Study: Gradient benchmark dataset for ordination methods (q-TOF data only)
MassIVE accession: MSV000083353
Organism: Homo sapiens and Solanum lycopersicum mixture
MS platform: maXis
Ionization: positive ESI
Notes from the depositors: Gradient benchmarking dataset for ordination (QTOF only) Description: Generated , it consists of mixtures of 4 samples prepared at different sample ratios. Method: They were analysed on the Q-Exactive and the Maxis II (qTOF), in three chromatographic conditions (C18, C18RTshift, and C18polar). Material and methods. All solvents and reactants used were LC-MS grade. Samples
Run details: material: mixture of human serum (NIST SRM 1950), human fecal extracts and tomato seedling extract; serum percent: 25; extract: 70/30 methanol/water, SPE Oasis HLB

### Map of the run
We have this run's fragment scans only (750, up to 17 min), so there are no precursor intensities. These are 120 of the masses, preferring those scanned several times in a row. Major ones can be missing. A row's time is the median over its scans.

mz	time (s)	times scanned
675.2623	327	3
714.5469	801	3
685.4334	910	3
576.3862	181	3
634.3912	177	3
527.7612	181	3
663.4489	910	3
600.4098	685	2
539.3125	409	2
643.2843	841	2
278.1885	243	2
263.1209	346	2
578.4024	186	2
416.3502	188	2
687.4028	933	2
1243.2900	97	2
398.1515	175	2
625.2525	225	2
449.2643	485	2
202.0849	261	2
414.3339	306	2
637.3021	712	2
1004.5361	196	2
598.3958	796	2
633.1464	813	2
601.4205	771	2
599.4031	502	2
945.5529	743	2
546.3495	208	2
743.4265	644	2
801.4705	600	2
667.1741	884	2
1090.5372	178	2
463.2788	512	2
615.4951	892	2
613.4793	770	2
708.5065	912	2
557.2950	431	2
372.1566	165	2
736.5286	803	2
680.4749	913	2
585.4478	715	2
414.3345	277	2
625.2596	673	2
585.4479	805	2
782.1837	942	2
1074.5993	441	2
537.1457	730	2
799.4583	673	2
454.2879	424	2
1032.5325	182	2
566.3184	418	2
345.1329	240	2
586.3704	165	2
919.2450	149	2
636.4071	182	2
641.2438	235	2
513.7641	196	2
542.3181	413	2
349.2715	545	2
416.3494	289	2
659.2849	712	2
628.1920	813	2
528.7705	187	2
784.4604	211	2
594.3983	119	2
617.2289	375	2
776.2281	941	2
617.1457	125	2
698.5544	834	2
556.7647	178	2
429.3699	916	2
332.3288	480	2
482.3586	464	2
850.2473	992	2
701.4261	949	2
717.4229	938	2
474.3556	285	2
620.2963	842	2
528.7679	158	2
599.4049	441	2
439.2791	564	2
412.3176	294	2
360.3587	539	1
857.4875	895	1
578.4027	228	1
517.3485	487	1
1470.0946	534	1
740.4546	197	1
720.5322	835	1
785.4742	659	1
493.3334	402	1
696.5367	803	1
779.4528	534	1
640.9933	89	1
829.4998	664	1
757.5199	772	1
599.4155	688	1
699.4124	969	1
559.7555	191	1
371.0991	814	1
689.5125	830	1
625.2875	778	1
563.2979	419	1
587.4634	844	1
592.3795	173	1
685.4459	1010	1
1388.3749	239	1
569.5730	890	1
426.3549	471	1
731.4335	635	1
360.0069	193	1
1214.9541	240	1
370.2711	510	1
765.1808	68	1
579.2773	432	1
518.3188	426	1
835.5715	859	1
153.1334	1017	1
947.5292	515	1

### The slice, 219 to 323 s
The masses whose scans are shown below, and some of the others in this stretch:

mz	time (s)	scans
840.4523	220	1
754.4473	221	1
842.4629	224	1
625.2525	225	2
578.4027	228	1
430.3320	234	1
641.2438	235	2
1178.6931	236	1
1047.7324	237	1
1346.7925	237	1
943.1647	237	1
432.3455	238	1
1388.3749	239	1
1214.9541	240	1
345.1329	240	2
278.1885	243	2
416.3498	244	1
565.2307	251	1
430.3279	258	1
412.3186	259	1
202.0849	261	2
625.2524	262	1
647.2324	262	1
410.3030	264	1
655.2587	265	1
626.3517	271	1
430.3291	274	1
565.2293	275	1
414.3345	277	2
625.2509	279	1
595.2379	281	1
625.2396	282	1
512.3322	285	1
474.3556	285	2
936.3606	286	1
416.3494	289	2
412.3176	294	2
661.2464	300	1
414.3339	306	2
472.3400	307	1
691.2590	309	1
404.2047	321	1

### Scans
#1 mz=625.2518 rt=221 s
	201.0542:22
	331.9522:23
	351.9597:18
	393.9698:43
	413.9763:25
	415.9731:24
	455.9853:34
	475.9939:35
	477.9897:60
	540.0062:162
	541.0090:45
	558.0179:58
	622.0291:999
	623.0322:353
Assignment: Ion formula probably C36H37N2O8+. Much of the strong signal is not assigned to this ion.

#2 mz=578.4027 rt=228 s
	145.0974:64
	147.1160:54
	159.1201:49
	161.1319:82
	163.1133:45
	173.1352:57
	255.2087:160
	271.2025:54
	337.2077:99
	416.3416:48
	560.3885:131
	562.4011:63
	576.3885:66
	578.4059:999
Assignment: Ion formula probably C33H56NO7+.

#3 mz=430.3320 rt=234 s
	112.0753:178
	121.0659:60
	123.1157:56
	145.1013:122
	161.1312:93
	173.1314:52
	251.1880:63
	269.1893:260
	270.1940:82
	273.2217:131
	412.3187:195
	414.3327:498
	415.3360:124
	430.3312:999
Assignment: Ion formula probably C27H44NO3+. This scan alone may not settle the call. (p = 0.57).
Fragment ions: 112.0753 = C6H10NO+; 123.1157 = C9H15+; 145.1013 = C11H13+; 161.1312 = C12H17+; 173.1314 = C13H17+; 251.1880 = C15H25NO2+•; 269.1893 = C19H25O+; 273.2217 = C19H29O+; 412.3187 = C27H42NO2+ (H2O lost); 430.3312 = precursor

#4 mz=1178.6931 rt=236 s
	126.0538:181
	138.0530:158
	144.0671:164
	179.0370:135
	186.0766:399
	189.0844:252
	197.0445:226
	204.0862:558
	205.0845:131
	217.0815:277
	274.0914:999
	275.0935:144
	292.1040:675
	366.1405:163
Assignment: No confident formula. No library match.

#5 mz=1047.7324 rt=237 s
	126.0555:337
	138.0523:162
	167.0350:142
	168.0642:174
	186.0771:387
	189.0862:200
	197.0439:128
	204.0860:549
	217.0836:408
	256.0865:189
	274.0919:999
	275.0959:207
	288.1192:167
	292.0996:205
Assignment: By mass alone: 126.0555 C6H8NO2+. No confident formula. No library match.

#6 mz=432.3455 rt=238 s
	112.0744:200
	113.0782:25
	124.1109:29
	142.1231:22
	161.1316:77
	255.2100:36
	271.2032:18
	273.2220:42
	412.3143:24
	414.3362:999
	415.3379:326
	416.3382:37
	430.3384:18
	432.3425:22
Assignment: Tentatively CC1CNC2C(C)C3C(CC4C5CCC6CC(O)CCC6(C)C5CCC43C)OC2(O)C1 or a related isomer (C27H45NO3, [M+H]+). (p = 0.51). Class: Steroids and steroid derivatives.
Fragment ions: 112.0744 = C6H10NO+; 161.1316 = C12H17+; 273.2220 = C19H29O+; 414.3362 = C27H44NO2+ (H2O lost)
Possible structures for C27H45NO3 [M+H]+ (probability): CC1CNC2C(C)C3C(CC4C5CCC6CC(O)CCC6(C)C5CCC43C)OC2(O)C1 (24%); CC1CNC2(CC1O)OC1CC3C4CCC5CC(O)CCC5(C)C4CCC3(C)C1C2C (6%); Peimine, CC1CCC2N(C1)CC1C3CC4C(CC(O)C5CC(O)CCC54C)C3CCC1C2(C)O (3%); something else (67%)

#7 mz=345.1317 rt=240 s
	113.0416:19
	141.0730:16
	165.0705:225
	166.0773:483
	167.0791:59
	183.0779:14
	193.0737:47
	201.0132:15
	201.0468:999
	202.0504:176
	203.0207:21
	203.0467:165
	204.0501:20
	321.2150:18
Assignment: [M+H]+ of C19H21ClN2O2, probably De(carboxymethoxy) cetirizine acetic acid, O=C(O)CN1CCN(C(c2ccccc2)c2ccc(Cl)cc2)CC1. (p = 0.78). Class: Benzene and substituted derivatives.
Fragment ions: 165.0705 = C13H9+; 166.0773 = C13H10+•; 193.0737 = C7H14ClN2O2+; 201.0468 = C13H10Cl+
Possible structures for C19H21ClN2O2 [M+H]+ (probability): De(carboxymethoxy) cetirizine acetic acid, O=C(O)CN1CCN(C(c2ccccc2)c2ccc(Cl)cc2)CC1 (78%); something else (22%)

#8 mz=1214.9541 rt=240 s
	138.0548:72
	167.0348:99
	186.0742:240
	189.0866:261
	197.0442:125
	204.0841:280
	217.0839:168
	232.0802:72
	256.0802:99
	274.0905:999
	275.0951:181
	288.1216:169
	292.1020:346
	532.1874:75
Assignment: By mass alone: 138.0548 C7H8NO2+. No confident formula. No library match.

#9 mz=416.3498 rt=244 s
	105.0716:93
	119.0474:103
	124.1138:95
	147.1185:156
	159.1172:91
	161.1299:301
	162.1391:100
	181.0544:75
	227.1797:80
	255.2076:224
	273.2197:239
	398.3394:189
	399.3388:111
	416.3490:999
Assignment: Composition C27H46NO2+; not identified further.

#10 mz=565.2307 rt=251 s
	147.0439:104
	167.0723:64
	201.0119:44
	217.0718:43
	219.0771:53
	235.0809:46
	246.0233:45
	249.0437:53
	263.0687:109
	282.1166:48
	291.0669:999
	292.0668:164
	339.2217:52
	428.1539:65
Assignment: Tentatively O=C(C=Cc1ccc2c(c1)C(C(=O)NCCc1ccc(O)cc1)C(c1ccc(O)cc1)O2)NCCc1ccc(O)cc1 or a related isomer (C34H32N2O6, [M+H]+). (p = 0.52).
Fragment ions: 147.0439 = C9H7O2+; 219.0771 = C11H11N2O3+; 263.0687 = C17H11O3+; 292.0668 = C13H12N2O6+•
Possible structures for C34H32N2O6 [M+H]+ (probability): O=C(C=Cc1ccc2c(c1)C(C(=O)NCCc1ccc(O)cc1)C(c1ccc(O)cc1)O2)NCCc1ccc(O)cc1 (40%); something else (60%)

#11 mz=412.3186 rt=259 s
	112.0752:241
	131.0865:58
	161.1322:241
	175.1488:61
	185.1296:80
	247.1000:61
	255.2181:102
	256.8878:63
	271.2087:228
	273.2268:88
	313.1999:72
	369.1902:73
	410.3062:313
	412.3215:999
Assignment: Ion formula probably C27H42NO2+.

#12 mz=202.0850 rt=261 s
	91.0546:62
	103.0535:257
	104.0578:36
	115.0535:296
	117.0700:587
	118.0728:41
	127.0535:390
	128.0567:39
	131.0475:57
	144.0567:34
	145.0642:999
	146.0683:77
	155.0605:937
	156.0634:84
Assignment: Composition C12H12NO2+; not identified further. (p = 1.00). Class: Naphthalenes.
Fragment ions: 91.0546 = C7H7+; 103.0535 = C8H7+ (C4H5NO2 lost); 115.0535 = C9H7+ (C3H5NO2 lost); 117.0700 = C9H9+ (C3H3NO2 lost); 127.0535 = C10H7+ (C2H5NO2 lost); 145.0642 = C10H9O+ (C2H3NO lost)

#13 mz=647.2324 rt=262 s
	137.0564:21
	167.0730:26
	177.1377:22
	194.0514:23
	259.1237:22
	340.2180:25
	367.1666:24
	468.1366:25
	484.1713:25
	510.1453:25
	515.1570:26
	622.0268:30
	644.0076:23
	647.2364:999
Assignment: Ion formula probably C36H36N2NaO8+. Another ion of the same compound would help confirm this. (p = 0.77).
Fragment ions: 137.0564 = C6H10NaO2+; 167.0730 = C12H9N+•; 177.1377 = C11H17N2+; 259.1237 = C18H15N2+; 515.1570 = C30H24N2NaO5+; 647.2364 = precursor

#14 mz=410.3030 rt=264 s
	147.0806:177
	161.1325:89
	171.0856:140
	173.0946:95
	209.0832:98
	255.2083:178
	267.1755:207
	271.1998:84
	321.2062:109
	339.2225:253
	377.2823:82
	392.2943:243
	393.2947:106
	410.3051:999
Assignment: Ion formula probably C27H40NO2+.

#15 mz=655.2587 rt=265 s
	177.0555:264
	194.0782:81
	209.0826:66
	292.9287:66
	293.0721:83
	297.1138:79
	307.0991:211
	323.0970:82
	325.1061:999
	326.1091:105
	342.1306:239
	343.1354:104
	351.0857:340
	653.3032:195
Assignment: C37H39N2O9+; most likely C37H38N2O9 as [M+H]+. No structure assigned. (p = 0.79).
Fragment ions: 307.0991 = C22H13NO+•; 325.1061 = C19H17O5+; 351.0857 = C20H15O6+

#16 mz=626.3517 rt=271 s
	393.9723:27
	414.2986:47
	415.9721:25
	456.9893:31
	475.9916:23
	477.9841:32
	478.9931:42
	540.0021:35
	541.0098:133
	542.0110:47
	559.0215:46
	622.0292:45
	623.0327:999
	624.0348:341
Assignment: Composition C32H52NO11+; not identified further. Much of the strong signal is not assigned to this ion.

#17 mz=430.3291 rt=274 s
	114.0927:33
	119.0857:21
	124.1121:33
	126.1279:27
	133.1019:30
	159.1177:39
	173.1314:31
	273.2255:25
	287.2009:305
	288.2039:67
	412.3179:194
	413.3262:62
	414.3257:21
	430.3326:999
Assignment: C27H44NO3+; most likely C27H43NO3 as [M+H]+. No structure assigned. (p = 0.93). Class: Steroids and steroid derivatives.
Fragment ions: 119.0857 = C9H11+; 124.1121 = C8H14N+; 126.1279 = C8H16N+; 173.1314 = C13H17+; 287.2009 = C19H27O2+; 412.3179 = C27H42NO2+ (H2O lost); 413.3262 = C27H43NO2+•; 430.3326 = precursor
Possible structures for C27H43NO3 [M+H]+ (probability): CC1CCC2(NC1)OC1CC3C4CCC5CC(O)C(=O)CC5(C)C4CCC3(C)C1C2C (in silico) (9%); CC1CCC2(NC1)OC1C(O)C3C4CCC5CCC=C(O)C5(C)C4CCC3(C)C1C2C (4%); CC1CCC2(NC1)OC1CC3C4CC(=O)C5CC(O)CCC5(C)C4CCC3(C)C1C2C (in silico) (3%); something else (84%)

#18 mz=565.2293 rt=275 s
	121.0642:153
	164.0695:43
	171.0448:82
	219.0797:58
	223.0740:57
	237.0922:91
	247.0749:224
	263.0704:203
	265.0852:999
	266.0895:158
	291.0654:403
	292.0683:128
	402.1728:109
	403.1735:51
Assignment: Tentatively O=C(C=Cc1ccc2c(c1)C(C(=O)NCCc1ccc(O)cc1)C(c1ccc(O)cc1)O2)NCCc1ccc(O)cc1 or a related isomer (C34H32N2O6, [M+H]+). (p = 0.53). Class: 2-arylbenzofuran flavonoids.
Fragment ions: 121.0642 = C8H9O+; 164.0695 = C9H10NO2+; 219.0797 = C16H11O+; 223.0740 = C15H11O2+; 247.0749 = C17H11O2+; 263.0704 = C17H11O3+; 265.0852 = C17H13O3+; 291.0654 = C18H11O4+; 402.1728 = C28H22N2O+•
Possible structures for C34H32N2O6 [M+H]+ (probability): O=C(C=Cc1ccc2c(c1)C(C(=O)NCCc1ccc(O)cc1)C(c1ccc(O)cc1)O2)NCCc1ccc(O)cc1 (49%); something else (51%)

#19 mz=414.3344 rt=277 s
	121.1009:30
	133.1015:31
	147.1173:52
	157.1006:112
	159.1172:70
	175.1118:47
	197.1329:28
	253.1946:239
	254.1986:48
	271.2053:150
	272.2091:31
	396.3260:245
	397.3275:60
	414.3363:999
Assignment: C27H43NO2, seen as [M+H]+. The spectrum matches Solasodine, CC1CCC2(NC1)OC1CC3C4CC=C5CC(O)CCC5(C)C4CCC3(C)C1C2C (MSI level 2). Compound class: Lipids and lipid-like molecules > Steroids and steroid derivatives.
Fragment ions: 121.1009 = C9H13+; 133.1015 = C10H13+; 147.1173 = C11H15+; 157.1006 = C12H13+; 159.1172 = C12H15+; 175.1118 = C12H15O+; 197.1329 = C15H17+; 253.1946 = C19H25+; 271.2053 = C19H27O+; 396.3260 = C27H42NO+ (H2O lost); 414.3363 = precursor

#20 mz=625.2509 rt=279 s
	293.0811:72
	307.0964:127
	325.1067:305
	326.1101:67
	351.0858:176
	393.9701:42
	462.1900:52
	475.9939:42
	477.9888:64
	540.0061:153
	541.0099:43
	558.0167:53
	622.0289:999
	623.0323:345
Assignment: Composition C36H37N2O8+; not identified further. Much of the strong signal is not assigned to this ion.

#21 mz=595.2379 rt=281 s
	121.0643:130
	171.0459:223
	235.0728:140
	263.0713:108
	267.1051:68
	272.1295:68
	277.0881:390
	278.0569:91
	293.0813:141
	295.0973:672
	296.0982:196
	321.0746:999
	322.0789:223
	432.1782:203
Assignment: C35H35N2O7+; most likely C35H34N2O7 as [M+H]+. No structure assigned. (p = 0.96). Class: 2-arylbenzofuran flavonoids.
Fragment ions: 121.0643 = C8H9O+; 263.0713 = C17H11O3+; 277.0881 = C21H11N+•; 293.0813 = C18H13O4+; 295.0973 = C18H15O4+; 321.0746 = C19H13O5+; 432.1782 = C26H26NO5+

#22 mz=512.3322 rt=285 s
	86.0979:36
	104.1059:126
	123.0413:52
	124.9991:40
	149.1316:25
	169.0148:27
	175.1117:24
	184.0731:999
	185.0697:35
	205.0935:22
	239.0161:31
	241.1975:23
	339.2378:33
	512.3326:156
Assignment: Tentatively the lipid LPC 16:0;O (C24H50NO8P, [M+H]+). (p = 0.96).
Fragment ions: 104.1059 = C5H14NO+; 184.0731 = C5H15NO4P+; 512.3326 = precursor

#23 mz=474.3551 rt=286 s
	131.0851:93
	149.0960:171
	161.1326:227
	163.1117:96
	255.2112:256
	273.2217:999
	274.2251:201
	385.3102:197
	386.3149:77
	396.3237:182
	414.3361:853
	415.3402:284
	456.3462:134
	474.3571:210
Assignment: Composition C29H48NO4+; not identified further. (p = 0.99). Class: Steroids and steroid derivatives.
Fragment ions: 131.0851 = C10H11+; 149.0960 = C10H13O+; 161.1326 = C12H17+; 163.1117 = C11H15O+; 255.2112 = C19H27+; 273.2217 = C19H29O+; 385.3102 = C26H41O2+ (C3H7NO2 lost); 396.3237 = C27H42NO+ (C2H6O3 lost); 414.3361 = C27H44NO2+ (C2H4O2 lost); 456.3462 = C29H46NO3+ (H2O lost); 474.3571 = precursor

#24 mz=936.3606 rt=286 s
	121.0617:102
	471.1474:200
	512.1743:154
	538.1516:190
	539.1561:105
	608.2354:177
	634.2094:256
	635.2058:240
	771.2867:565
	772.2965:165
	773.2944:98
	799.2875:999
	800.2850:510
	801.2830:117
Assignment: Tentatively COc1cc(C=C(Oc2cc3c(cc2OC)C=C(C(=O)NCCc2ccc(O)cc2)C(C(=O)NCCc2ccc(O)cc2)C3c2ccc(O)c(OC)c2)C(=O)NCCc2ccc(O)cc2)ccc1O or a related isomer (C54H53N3O12, [M+H]+). (p = 0.52).
Fragment ions: 635.2058 = C41H31O7+; 800.2850 = C50H42NO9+
Possible structures for C54H53N3O12 [M+H]+ (probability): COc1cc(C=C(Oc2cc3c(cc2OC)C=C(C(=O)NCCc2ccc(O)cc2)C(C(=O)NCCc2ccc(O)cc2)C3c2ccc(O)c(OC)c2)C(=O)NCCc2ccc(O)cc2)ccc1O (26%); COc1cc(C2Oc3c(OC)cc(C=C(Oc4ccc(C=CC(=O)NCCc5ccc(O)cc5)cc4OC)C(=O)NCCc4ccc(O)cc4)cc3C2C(=O)NCCc2ccc(O)cc2)ccc1O (8%); something else (66%)

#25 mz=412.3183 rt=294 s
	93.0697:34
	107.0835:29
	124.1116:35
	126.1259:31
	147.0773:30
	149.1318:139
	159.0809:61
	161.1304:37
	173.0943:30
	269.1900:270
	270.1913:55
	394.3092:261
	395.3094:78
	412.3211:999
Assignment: Composition C27H42NO2+; not identified further. (p = 1.00).
Fragment ions: 93.0697 = C7H9+; 124.1116 = C8H14N+; 149.1318 = C11H17+; 159.0809 = C11H11O+; 269.1900 = C19H25O+; 394.3092 = C27H40NO+ (H2O lost); 412.3211 = precursor

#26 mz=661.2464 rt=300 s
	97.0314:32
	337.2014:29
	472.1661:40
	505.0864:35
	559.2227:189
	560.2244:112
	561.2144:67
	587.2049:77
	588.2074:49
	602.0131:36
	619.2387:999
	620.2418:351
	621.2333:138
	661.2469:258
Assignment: Losses from the precursor: C2H2O to 619.2387. No confident formula. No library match.

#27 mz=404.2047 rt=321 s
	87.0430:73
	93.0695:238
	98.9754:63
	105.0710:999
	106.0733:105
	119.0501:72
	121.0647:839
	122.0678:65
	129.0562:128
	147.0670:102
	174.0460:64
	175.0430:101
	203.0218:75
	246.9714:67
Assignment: C22H30NO6+; most likely C22H26O6 as [M+NH4]+. No structure assigned. This scan alone may not settle the call. (p = 0.92).
Fragment ions: 87.0430 = C4H7O2+; 93.0695 = C7H9+; 121.0647 = C8H9O+
Possible structures for C22H26O6 [M+NH4]+ (probability): Cc1ccc(C2OC3COC(c4ccc(C)cc4)OC3C(C(O)CO)O2)cc1 (41%); Cc1ccc(C2OCC(C(O)C(O)C3COC(c4ccc(C)cc4)O3)O2)cc1 (7%); Cc1ccccc1C1OC2COC(c3ccccc3C)OC2C(C(O)CO)O1 (5%); Cc1ccc(C2OCC(C3OC(c4ccc(C)cc4)OC3C(O)CO)O2)cc1 (4%); something else (43%)

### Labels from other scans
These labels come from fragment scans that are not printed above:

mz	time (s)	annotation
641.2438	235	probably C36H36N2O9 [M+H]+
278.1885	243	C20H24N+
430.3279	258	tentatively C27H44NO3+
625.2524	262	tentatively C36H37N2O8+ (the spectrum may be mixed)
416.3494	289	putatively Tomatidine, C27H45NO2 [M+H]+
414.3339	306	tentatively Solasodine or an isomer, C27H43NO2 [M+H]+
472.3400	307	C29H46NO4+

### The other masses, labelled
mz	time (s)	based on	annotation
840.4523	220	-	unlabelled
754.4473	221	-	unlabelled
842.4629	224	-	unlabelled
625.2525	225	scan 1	tentatively C36H37N2O8+ (the spectrum may be mixed)
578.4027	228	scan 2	tentatively C33H56NO7+
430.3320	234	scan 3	tentatively C27H44NO3+
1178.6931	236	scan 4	unlabelled
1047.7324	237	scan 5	unlabelled
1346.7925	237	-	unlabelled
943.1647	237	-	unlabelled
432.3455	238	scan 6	tentatively CC1CNC2C(C)C3C(CC4C5CCC6CC(O)CCC6(C)C5CCC43C)OC2(O)C1 or an isomer, C27H45NO3 [M+H]+
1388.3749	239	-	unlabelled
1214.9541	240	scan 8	unlabelled
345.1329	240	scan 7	likely De(carboxymethoxy) cetirizine acetic acid, C19H21ClN2O2 [M+H]+
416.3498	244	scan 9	probably C27H46NO2+
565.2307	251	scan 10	tentatively O=C(C=Cc1ccc2c(c1)C(C(=O)NCCc1ccc(O)cc1)C(c1ccc(O)cc1)O2)NCCc1ccc(O)cc1 or an isomer, C34H32N2O6 [M+H]+
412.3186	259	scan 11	tentatively C27H42NO2+
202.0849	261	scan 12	C12H12NO2+
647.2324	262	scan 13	tentatively C36H36N2NaO8+
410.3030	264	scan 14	tentatively C27H40NO2+
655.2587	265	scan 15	probably C37H38N2O9 [M+H]+
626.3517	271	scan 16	probably C32H52NO11+ (the spectrum may be mixed)
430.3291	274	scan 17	probably C27H43NO3 [M+H]+
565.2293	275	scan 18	tentatively O=C(C=Cc1ccc2c(c1)C(C(=O)NCCc1ccc(O)cc1)C(c1ccc(O)cc1)O2)NCCc1ccc(O)cc1 or an isomer, C34H32N2O6 [M+H]+
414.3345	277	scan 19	putatively Solasodine, C27H43NO2 [M+H]+
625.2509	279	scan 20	probably C36H37N2O8+ (the spectrum may be mixed)
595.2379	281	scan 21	probably C35H34N2O7 [M+H]+
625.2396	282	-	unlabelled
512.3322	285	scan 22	tentatively LPC 16:0;O, C24H50NO8P [M+H]+
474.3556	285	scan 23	C29H48NO4+
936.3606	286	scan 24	tentatively COc1cc(C=C(Oc2cc3c(cc2OC)C=C(C(=O)NCCc2ccc(O)cc2)C(C(=O)NCCc2ccc(O)cc2)C3c2ccc(O)c(OC)c2)C(=O)NCCc2ccc(O)cc2)ccc1O or an isomer, C54H53N3O12 [M+H]+
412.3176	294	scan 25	C27H42NO2+
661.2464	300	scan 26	unlabelled
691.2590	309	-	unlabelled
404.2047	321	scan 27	probably C22H26O6 [M+NH4]+